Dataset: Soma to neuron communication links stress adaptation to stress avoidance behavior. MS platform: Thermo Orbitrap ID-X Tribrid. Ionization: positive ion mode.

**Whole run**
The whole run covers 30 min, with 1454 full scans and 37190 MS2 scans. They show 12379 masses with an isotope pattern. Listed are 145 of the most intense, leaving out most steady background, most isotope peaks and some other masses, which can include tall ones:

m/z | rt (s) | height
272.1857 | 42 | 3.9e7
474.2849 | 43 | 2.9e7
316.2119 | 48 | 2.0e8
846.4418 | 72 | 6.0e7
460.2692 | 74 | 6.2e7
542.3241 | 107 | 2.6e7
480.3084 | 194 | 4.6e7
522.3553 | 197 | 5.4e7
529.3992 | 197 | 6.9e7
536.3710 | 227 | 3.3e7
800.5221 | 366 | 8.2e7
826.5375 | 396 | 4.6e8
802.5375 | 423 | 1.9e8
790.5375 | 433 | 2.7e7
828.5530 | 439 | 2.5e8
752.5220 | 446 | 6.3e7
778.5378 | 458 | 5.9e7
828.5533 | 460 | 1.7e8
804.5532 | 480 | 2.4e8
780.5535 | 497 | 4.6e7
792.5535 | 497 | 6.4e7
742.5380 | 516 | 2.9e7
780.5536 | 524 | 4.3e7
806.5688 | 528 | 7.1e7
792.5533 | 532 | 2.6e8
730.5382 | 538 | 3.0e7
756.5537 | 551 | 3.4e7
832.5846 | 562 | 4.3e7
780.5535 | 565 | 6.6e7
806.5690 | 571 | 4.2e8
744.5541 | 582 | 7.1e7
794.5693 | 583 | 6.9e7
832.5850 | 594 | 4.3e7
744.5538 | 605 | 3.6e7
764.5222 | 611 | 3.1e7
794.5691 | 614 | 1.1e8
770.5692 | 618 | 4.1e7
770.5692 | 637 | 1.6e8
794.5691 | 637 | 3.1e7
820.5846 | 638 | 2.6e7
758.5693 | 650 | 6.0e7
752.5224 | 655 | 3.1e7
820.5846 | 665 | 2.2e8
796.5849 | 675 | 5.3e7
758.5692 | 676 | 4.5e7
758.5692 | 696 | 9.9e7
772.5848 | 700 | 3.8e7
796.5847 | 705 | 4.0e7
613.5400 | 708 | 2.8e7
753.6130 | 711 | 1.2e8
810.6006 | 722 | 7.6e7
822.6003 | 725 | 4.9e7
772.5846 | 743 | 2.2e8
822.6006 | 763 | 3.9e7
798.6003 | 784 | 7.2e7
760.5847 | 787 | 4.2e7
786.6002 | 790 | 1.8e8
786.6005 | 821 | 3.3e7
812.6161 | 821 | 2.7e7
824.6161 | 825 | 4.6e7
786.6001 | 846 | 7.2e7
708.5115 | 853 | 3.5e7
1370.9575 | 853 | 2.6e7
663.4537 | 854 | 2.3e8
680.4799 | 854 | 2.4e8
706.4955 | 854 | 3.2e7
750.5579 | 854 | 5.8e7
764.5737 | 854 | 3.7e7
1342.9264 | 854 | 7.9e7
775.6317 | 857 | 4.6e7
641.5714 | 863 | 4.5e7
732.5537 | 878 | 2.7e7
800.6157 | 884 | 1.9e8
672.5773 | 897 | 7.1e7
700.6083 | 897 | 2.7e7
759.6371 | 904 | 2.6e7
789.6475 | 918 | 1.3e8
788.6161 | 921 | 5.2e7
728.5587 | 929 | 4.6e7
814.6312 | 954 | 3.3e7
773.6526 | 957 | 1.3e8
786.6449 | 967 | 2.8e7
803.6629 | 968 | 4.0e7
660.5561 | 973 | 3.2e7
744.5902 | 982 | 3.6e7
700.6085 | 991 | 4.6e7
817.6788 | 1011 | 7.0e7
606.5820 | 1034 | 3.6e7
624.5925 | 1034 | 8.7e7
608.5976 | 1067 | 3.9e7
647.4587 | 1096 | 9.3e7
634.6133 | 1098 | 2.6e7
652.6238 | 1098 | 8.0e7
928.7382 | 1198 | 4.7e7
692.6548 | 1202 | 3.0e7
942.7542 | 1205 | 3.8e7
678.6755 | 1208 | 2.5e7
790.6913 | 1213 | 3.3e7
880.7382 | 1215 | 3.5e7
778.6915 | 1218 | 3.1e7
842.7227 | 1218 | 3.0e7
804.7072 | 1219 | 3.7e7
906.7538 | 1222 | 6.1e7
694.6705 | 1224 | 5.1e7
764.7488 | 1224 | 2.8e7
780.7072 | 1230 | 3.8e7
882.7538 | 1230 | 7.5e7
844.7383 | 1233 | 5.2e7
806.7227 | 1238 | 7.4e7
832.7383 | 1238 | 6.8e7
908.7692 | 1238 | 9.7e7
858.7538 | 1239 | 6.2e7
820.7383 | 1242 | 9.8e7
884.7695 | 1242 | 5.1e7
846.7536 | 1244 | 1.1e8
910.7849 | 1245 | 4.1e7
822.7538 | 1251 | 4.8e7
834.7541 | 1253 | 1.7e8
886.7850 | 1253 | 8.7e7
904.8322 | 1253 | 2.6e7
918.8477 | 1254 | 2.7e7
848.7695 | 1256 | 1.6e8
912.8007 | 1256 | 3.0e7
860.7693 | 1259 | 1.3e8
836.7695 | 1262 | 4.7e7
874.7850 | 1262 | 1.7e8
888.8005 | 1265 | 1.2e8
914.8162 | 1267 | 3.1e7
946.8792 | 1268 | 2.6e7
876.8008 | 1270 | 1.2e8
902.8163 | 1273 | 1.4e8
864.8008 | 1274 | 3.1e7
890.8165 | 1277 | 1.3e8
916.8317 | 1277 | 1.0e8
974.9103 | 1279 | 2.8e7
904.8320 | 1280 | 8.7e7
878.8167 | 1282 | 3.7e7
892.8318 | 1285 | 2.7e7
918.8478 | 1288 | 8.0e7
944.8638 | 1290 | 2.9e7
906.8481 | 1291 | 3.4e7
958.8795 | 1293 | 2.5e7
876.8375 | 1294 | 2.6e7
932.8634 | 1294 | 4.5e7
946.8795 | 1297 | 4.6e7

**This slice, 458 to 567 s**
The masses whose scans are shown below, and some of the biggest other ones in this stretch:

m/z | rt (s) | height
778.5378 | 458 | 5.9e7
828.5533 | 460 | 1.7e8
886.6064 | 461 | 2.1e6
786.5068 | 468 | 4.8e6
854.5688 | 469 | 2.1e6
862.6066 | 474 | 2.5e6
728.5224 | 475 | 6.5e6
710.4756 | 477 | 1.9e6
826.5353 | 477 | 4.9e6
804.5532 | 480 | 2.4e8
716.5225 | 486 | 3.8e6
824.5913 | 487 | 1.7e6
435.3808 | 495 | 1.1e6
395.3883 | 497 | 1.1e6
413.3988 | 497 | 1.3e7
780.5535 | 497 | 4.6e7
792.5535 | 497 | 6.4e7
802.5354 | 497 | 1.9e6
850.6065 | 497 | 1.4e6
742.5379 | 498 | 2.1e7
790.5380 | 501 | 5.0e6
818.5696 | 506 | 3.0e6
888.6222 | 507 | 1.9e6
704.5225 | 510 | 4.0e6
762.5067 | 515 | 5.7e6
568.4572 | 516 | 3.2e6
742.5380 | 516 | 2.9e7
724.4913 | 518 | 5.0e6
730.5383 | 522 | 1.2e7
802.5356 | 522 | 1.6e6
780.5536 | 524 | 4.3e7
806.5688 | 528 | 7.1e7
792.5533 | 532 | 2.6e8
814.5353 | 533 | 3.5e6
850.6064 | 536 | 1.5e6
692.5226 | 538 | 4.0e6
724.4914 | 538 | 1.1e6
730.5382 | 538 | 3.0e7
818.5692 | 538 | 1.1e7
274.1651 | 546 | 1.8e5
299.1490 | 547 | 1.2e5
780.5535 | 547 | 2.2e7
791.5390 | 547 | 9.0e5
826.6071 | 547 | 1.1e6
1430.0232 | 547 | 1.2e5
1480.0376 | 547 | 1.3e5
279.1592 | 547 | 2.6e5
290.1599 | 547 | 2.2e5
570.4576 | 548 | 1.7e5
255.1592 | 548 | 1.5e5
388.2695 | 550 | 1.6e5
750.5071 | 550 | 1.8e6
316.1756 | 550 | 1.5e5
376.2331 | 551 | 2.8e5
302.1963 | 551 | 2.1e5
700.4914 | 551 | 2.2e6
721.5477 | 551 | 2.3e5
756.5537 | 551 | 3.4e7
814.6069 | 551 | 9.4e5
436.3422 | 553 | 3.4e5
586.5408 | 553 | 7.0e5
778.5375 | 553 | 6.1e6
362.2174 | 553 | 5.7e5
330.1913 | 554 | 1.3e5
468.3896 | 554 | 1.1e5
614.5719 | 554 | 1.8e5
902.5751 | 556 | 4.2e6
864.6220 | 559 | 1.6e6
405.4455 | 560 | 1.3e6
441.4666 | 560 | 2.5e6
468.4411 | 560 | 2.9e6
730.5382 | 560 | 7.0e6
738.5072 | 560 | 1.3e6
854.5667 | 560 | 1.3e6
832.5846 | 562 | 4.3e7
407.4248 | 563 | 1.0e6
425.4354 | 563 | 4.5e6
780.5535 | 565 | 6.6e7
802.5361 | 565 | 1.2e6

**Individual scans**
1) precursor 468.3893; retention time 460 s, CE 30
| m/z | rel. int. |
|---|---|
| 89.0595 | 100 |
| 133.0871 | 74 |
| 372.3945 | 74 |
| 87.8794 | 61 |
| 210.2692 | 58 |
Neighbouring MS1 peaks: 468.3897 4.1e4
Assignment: Tentative composition C24H54NO7+. This scan alone may not settle the call. Much of the strong signal is not assigned to this ion.

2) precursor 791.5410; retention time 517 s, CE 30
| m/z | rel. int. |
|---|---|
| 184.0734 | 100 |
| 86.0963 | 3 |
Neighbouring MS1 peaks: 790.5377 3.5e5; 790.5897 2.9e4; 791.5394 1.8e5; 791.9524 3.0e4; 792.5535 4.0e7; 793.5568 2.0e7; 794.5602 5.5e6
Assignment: Tentative composition C43H78NNaO8P+. What was isolated is the M+1 isotope of that ion. (p = 0.71)

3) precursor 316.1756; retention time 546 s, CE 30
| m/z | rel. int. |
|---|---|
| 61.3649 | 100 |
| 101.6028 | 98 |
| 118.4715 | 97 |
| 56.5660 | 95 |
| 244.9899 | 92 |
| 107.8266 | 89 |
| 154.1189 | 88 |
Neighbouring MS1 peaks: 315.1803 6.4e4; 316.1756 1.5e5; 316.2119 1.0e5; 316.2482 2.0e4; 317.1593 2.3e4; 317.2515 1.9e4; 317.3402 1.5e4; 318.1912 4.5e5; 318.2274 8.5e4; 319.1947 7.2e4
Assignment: The ion is C15H26NO6+. This scan alone may not settle the call. Much of the strong signal is not assigned to this ion.

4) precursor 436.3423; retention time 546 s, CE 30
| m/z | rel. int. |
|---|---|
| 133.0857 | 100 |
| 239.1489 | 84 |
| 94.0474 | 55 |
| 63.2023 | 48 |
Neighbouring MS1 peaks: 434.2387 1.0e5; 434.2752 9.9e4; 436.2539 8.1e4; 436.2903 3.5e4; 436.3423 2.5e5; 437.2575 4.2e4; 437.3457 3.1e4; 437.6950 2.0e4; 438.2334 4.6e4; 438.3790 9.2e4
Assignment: Tentative composition C26H46NO4+. This scan alone may not settle the call. Much of the strong signal is not assigned to this ion.

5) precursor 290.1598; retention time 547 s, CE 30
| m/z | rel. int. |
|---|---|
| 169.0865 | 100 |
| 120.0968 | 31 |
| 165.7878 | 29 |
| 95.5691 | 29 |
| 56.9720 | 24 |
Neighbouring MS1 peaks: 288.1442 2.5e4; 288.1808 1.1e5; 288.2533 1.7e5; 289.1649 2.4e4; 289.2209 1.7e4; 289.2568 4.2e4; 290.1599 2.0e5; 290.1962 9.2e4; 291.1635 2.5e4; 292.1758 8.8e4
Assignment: The ion is C13H24NO6+. This scan alone may not settle the call. Much of the strong signal is not assigned to this ion.

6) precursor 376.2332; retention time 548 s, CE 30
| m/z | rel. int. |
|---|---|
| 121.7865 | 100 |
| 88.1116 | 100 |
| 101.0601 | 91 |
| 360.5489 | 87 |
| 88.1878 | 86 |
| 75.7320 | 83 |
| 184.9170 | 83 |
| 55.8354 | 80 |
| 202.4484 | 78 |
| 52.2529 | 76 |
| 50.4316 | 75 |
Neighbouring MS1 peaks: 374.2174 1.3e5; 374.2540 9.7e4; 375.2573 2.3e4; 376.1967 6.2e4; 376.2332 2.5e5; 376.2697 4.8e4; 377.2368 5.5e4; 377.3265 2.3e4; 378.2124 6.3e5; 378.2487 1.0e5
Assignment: Tentative composition C18H34NO7+. This scan alone may not settle the call. Much of the strong signal is not assigned to this ion.

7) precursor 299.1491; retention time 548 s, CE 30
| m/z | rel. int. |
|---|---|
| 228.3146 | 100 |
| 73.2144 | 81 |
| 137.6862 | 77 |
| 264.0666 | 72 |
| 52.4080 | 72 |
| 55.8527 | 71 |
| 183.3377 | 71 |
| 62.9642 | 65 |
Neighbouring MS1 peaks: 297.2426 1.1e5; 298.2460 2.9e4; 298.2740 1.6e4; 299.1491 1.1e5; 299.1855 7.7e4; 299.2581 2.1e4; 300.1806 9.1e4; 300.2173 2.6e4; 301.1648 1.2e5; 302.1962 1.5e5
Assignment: Tentative composition C15H23O6+. This ion alone may not settle the call. Much of the strong signal is not assigned to this ion.

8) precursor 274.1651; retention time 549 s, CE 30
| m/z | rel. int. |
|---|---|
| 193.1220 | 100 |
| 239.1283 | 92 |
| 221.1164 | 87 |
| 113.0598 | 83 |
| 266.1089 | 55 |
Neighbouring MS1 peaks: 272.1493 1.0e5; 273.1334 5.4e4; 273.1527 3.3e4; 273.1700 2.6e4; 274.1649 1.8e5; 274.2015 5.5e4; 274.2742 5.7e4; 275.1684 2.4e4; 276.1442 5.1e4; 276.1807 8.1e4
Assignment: Neutral losses: H2O + NH3 to 239.1283. Tentative composition C13H24NO5+. (p = 0.72)

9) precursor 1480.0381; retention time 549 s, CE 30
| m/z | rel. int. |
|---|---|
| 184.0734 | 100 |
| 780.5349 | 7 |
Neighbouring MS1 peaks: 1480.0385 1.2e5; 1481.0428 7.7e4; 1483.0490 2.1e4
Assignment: Tentative composition C82H149N2O16P2+.

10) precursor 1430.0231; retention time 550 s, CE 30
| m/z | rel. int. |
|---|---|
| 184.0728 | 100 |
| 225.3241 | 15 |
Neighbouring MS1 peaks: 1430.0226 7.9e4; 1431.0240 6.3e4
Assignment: Tentative composition C76H148N2NaO16P2+. This ion alone may not settle the call. (p = 0.60)

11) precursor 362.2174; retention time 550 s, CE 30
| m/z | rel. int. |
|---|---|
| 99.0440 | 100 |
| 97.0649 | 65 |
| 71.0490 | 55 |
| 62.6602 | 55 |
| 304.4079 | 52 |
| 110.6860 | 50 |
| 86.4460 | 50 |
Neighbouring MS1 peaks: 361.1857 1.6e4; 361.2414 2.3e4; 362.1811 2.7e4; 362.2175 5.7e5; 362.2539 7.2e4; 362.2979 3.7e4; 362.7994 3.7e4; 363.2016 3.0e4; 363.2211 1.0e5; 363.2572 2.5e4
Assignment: Likely formula C17H28O7 ([M+NH4]+, ion C17H32NO7+). (p = 0.72).
Candidates for C17H28O7 [M+NH4]+, with the chance of each:
- [6-oxo-6-(2-prop-2-enoyloxyethoxy)hexyl] 6-hydroxyhexanoate, C=CC(=O)OCCOC(=O)CCCCCOC(=O)CCCCCO: 0.49
- not listed: 0.51

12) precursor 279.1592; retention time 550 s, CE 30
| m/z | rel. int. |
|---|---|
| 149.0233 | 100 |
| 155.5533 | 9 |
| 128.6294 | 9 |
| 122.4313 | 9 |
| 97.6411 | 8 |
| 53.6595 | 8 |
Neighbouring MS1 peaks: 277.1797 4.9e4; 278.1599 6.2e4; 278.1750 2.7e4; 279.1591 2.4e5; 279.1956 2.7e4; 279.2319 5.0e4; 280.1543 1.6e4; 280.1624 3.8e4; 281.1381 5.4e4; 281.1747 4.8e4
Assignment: Likely formula C16H22O4 ([M+H]+, ion C16H23O4+). (p = 0.72). Class: Benzene and substituted derivatives. This scan alone may not settle the call.
Candidates for C16H22O4 [M+H]+, with the chance of each:
- Diisobutyl phthalate, CC(C)COC(=O)c1ccccc1C(=O)OCC(C)C: 0.25
- Dibutyl phthalate, CCCCOC(=O)c1ccccc1C(=O)OCCCC: 0.09
- not listed: 0.66

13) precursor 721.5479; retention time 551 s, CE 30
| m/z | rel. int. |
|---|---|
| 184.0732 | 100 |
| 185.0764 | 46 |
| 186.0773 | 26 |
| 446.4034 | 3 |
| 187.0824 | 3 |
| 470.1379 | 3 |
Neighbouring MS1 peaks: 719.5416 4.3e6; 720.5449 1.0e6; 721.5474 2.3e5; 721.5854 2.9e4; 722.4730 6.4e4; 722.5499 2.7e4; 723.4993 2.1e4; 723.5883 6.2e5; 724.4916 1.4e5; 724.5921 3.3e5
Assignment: Tentative composition C38H78N2O8P+. This scan alone may not settle the call. (p = 0.70)

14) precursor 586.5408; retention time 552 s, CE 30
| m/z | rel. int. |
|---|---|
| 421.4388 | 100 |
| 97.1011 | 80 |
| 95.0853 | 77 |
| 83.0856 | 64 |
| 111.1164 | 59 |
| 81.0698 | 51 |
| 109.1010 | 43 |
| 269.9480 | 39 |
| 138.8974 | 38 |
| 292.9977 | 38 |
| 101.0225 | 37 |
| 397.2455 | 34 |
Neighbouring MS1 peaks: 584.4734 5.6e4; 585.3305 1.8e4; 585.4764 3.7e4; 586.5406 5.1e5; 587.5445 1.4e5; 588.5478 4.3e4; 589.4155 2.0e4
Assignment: Likely formula C35H68O5 ([M+NH4]+, ion C35H72NO5+). (p = 0.96).
Candidates for C35H68O5 [M+NH4]+, with the chance of each:
- CC(=O)CCCCCCCCCCCCCCCCCCCCCCCCCC(C)OC1OC(C)C(O)CC1O (in silico): 0.22
- not listed: 0.78

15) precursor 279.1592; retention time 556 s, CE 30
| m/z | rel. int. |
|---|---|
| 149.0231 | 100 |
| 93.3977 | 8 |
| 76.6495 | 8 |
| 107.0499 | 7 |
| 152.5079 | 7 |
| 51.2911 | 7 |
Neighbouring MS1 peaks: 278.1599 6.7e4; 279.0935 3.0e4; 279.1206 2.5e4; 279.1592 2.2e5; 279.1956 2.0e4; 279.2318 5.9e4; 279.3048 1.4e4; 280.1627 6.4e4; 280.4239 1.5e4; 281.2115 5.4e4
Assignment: Likely formula C16H22O4 ([M+H]+, ion C16H23O4+). (p = 0.89) Class: Benzene and substituted derivatives. This scan alone may not settle the call.

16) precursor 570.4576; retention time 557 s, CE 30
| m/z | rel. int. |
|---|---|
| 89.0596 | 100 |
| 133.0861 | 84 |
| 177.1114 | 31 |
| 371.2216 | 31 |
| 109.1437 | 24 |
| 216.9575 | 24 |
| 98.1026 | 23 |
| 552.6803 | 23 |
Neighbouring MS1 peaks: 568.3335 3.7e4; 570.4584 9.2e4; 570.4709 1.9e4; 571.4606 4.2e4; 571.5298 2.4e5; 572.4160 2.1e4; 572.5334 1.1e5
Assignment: Likely formula C29H60O9 ([M+NH4]+, ion C29H64NO9+). This scan alone may not settle the call. (p = 0.79).
Candidates for C29H60O9 [M+NH4]+, with the chance of each:
- CCCCCCCCCCCCCOCCOCCOCCOCCOCCOCCOCCOCCO: 0.23
- CC(C)CCCCCCCCCCOCCOCCOCCOCCOCCOCCOCCOCCO: 0.03
- not listed: 0.74

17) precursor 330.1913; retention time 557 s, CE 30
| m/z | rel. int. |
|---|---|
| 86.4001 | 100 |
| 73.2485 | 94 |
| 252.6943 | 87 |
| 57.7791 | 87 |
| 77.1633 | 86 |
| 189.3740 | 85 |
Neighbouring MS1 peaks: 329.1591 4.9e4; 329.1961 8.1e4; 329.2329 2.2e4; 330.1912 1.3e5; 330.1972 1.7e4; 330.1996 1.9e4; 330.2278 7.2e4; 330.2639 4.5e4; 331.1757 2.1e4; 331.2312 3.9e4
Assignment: Tentative composition C16H28NO6+. This scan alone may not settle the call. Much of the strong signal is not assigned to this ion. The spectrum may be mixed.

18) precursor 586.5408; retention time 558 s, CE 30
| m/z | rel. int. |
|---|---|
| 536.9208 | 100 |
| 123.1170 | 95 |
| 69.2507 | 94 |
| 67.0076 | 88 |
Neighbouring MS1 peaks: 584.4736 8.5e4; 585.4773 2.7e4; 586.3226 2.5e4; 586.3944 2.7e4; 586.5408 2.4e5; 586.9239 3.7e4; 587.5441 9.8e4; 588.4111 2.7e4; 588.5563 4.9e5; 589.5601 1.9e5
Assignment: Tentative composition C35H72NO5+. This scan alone may not settle the call. Much of the strong signal is not assigned to this ion.

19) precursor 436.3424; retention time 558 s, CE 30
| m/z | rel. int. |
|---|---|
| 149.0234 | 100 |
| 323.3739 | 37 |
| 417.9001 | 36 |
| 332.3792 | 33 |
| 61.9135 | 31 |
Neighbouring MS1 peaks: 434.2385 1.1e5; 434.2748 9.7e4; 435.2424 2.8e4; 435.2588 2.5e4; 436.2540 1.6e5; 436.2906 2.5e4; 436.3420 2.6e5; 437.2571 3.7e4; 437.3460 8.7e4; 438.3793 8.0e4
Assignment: The ion is C26H46NO4+. This scan alone may not settle the call. Much of the strong signal is not assigned to this ion.

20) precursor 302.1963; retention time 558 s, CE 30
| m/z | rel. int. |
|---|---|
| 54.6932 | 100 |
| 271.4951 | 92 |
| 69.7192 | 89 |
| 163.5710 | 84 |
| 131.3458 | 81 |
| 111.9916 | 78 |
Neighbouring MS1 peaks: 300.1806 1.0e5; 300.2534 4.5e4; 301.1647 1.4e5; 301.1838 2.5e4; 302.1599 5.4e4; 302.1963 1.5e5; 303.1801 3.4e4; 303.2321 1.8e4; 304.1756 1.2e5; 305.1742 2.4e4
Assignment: Tentative composition C15H28NO5+. This scan alone may not settle the call. Much of the strong signal is not assigned to this ion.

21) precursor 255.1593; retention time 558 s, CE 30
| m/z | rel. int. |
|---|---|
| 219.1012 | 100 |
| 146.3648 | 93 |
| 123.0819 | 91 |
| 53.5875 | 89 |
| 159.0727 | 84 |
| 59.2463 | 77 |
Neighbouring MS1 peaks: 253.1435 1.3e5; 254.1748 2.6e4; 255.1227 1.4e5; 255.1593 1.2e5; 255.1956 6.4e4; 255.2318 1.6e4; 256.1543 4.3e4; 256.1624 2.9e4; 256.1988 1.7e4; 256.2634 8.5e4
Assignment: Tentative composition C14H23O4+. This scan alone may not settle the call. Much of the strong signal is not assigned to this ion. The spectrum may be mixed.

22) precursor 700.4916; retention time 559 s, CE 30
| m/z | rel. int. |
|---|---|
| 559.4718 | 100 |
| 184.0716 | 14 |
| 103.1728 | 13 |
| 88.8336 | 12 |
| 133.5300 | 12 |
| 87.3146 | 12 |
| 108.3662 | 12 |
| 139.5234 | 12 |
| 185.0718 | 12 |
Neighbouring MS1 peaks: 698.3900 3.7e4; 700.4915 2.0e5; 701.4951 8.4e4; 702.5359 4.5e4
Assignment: Neutral losses: C2H8NO4P to 559.4718. The ion is C38H71NO8P+. (p = 0.99) Class: Glycerophospholipids.

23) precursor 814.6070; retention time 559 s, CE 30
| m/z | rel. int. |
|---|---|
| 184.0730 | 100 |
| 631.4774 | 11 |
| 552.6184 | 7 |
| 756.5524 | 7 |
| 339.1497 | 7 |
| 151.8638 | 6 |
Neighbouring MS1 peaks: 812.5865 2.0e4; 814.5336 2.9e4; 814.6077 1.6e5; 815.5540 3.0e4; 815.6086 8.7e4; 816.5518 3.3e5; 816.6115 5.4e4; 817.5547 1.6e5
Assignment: Tentative composition C44H85N3O8P+. This ion alone may not settle the call. (p = 0.70)

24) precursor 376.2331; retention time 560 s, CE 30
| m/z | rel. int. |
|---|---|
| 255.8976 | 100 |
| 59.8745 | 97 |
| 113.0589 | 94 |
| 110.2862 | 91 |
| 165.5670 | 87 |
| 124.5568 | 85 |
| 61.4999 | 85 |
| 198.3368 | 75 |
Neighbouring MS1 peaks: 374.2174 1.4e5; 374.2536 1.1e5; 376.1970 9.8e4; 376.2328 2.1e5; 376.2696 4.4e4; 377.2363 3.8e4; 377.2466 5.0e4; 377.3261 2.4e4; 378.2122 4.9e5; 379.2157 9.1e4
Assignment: Tentative composition C18H34NO7+. This scan alone may not settle the call. Much of the strong signal is not assigned to this ion.

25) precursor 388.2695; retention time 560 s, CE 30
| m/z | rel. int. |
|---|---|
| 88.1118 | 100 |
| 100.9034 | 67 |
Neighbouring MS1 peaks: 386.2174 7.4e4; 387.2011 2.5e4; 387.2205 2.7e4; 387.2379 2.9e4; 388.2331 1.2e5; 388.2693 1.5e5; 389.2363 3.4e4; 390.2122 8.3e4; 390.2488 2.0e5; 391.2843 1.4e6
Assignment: Tentative composition C20H38NO6+. This ion alone may not settle the call. (p = 0.79)

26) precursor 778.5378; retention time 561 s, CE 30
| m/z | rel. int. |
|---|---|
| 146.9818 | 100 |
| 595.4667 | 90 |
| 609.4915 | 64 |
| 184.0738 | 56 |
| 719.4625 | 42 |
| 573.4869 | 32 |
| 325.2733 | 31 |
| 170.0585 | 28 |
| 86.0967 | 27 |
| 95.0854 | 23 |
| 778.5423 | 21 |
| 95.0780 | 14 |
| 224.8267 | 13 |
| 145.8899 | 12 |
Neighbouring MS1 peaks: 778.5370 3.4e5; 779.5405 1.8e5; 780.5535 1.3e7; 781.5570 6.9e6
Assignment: Neutral losses: C3H9N to 719.4625. Probably PC 34:3, C42H78NO8P, as [M+Na]+. This ion alone may not settle the call. (p = 0.85)

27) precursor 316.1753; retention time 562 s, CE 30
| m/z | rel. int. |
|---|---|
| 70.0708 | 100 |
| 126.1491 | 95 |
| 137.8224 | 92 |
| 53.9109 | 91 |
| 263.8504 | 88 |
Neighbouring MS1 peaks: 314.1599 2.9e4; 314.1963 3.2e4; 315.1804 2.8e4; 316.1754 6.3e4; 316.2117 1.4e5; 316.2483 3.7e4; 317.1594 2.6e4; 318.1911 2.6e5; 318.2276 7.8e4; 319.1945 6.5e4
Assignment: Tentative composition C15H26NO6+. This scan alone may not settle the call. Much of the strong signal is not assigned to this ion. The spectrum may be mixed.

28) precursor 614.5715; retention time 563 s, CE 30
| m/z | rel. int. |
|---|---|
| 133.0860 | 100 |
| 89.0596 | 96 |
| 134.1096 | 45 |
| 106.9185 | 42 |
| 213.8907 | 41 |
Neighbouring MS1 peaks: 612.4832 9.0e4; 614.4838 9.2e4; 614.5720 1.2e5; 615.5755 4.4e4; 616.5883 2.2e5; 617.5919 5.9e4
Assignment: Tentative composition C37H76NO5+.

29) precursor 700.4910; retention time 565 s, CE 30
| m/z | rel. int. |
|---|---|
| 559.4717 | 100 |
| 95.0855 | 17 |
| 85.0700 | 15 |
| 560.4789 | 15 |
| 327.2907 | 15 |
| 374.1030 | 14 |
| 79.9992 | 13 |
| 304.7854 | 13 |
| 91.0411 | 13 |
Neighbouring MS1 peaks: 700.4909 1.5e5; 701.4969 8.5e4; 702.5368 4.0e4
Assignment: phosphatidylethanolamine; PE 33:3; C38H70NO8P; [M+H]+. Only the total of carbons and double bonds is known.

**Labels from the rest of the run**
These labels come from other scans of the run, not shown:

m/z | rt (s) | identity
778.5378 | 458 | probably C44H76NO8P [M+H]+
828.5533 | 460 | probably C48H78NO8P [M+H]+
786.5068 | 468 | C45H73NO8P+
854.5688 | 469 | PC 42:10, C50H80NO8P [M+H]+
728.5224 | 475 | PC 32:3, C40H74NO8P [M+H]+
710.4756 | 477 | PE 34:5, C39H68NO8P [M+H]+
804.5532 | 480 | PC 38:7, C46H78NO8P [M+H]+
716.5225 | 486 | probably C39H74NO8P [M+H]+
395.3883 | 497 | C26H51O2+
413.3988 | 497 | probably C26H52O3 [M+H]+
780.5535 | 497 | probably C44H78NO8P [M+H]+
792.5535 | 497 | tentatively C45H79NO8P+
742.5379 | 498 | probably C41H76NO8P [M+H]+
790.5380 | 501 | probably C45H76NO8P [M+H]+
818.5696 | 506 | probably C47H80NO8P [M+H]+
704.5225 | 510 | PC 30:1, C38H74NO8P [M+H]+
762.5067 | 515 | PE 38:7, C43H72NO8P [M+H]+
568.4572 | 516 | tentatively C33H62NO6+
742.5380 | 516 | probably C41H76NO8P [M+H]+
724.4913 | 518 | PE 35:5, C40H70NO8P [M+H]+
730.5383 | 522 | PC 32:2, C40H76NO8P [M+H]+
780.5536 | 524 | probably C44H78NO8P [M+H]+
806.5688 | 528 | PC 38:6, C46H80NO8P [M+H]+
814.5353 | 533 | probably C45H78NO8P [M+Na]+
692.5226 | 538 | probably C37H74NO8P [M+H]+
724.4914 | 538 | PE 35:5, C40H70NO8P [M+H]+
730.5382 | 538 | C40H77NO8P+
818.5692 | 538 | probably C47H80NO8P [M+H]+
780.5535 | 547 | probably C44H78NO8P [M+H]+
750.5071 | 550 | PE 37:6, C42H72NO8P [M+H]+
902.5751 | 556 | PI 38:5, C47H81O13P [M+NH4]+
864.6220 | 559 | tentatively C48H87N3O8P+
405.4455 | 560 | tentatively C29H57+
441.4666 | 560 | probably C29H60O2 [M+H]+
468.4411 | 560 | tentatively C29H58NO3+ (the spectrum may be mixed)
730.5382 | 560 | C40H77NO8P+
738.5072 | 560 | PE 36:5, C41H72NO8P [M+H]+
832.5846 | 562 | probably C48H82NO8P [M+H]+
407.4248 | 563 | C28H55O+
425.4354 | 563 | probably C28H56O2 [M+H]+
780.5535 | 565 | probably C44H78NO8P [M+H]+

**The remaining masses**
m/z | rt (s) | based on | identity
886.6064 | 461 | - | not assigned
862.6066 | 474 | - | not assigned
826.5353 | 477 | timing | probably [M+Na]+ of the molecule that gives 804.5532 (PC 38:7)
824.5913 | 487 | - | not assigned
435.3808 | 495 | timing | probably [M+Na]+ of the molecule that gives 413.3988 (C26H52O3)
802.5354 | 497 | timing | probably [M+Na]+ of the molecule that gives 780.5535 (C44H78NO8P)
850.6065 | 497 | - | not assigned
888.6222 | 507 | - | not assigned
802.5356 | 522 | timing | probably [M+Na]+ of the molecule that gives 780.5536 (C44H78NO8P)
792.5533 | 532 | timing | probably [M+H]+ of the molecule that gives 814.5353 (C45H78NO8P)
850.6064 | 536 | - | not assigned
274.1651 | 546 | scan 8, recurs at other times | tentatively C13H24NO5+ (perhaps background, or a peak's tail)
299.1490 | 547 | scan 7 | tentatively C15H23O6+ (the spectrum may be mixed)
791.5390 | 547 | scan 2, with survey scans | probably an isotope peak of 790.5356
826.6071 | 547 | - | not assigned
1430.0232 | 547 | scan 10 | tentatively C76H148N2NaO16P2+
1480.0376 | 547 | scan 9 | tentatively C82H149N2O16P2+
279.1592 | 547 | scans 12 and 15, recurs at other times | probably C16H22O4 [M+H]+ (perhaps background, or a peak's tail)
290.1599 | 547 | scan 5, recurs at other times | probably C13H24NO6+ (the spectrum may be mixed) (perhaps background, or a peak's tail)
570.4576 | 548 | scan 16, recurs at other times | probably C29H60O9 [M+NH4]+ (perhaps background, or a peak's tail)
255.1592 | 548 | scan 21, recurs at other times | tentatively C14H23O4+ (the spectrum may be mixed) (perhaps background, or a peak's tail)
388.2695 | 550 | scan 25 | tentatively C20H38NO6+
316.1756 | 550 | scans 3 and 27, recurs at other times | probably C15H26NO6+ (the spectrum may be mixed) (perhaps background, or a peak's tail)
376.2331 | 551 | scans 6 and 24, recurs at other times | tentatively C18H34NO7+ (the spectrum may be mixed) (perhaps background, or a peak's tail)
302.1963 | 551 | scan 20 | tentatively C15H28NO5+ (the spectrum may be mixed)
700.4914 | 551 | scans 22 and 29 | PE 33:3, C38H70NO8P [M+H]+
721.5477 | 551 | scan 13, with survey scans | probably an isotope peak of 718.5381, and not the ion that its scan alone suggests
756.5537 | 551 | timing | probably [M+H]+ of the molecule that gives 778.5375 (likely PC 34:3)
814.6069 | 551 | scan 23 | tentatively C44H85N3O8P+
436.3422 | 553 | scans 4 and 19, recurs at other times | tentatively C26H46NO4+ (the spectrum may be mixed) (perhaps background, or a peak's tail)
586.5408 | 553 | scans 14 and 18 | probably C35H68O5 [M+NH4]+
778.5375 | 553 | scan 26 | likely PC 34:3, C42H78NO8P [M+Na]+
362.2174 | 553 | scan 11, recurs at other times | probably C17H28O7 [M+NH4]+ (perhaps background, or a peak's tail)
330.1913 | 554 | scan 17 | tentatively C16H28NO6+ (the spectrum may be mixed)
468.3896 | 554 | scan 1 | tentatively C24H54NO7+ (the spectrum may be mixed)
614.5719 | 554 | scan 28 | tentatively C37H76NO5+
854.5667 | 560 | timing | probably [M+Na]+ of the molecule that gives 832.5846 (C48H82NO8P)
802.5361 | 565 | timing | probably [M+Na]+ of the molecule that gives 780.5535 (C44H78NO8P)

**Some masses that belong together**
- At 480 s, 2 masses probably come from one molecule, PC 38:7 (C46H78NO8P): 804.5532 [M+H]+ and 826.5353 [M+Na]+.
- At 497 s, 2 masses probably come from one molecule, C44H78NO8P: 780.5535 [M+H]+ and 802.5354 [M+Na]+.
- At 497 s, 2 masses probably come from one molecule, C26H52O3: 413.3988 [M+H]+ and 435.3808 [M+Na]+.
- At 524 s, 2 masses probably come from one molecule, C44H78NO8P: 780.5536 [M+H]+ and 802.5356 [M+Na]+.
- At 533 s, 2 masses probably come from one molecule, C45H78NO8P: 814.5353 [M+Na]+ and 792.5533 [M+H]+.
- At 553 s, 2 masses probably come from one molecule, likely PC 34:3 (C42H78NO8P): 778.5375 [M+Na]+ and 756.5537 [M+H]+.
- At 562 s, 2 masses probably come from one molecule, C48H82NO8P: 832.5846 [M+H]+ and 854.5667 [M+Na]+.
- At 565 s, 2 masses probably come from one molecule, C44H78NO8P: 780.5535 [M+H]+ and 802.5361 [M+Na]+.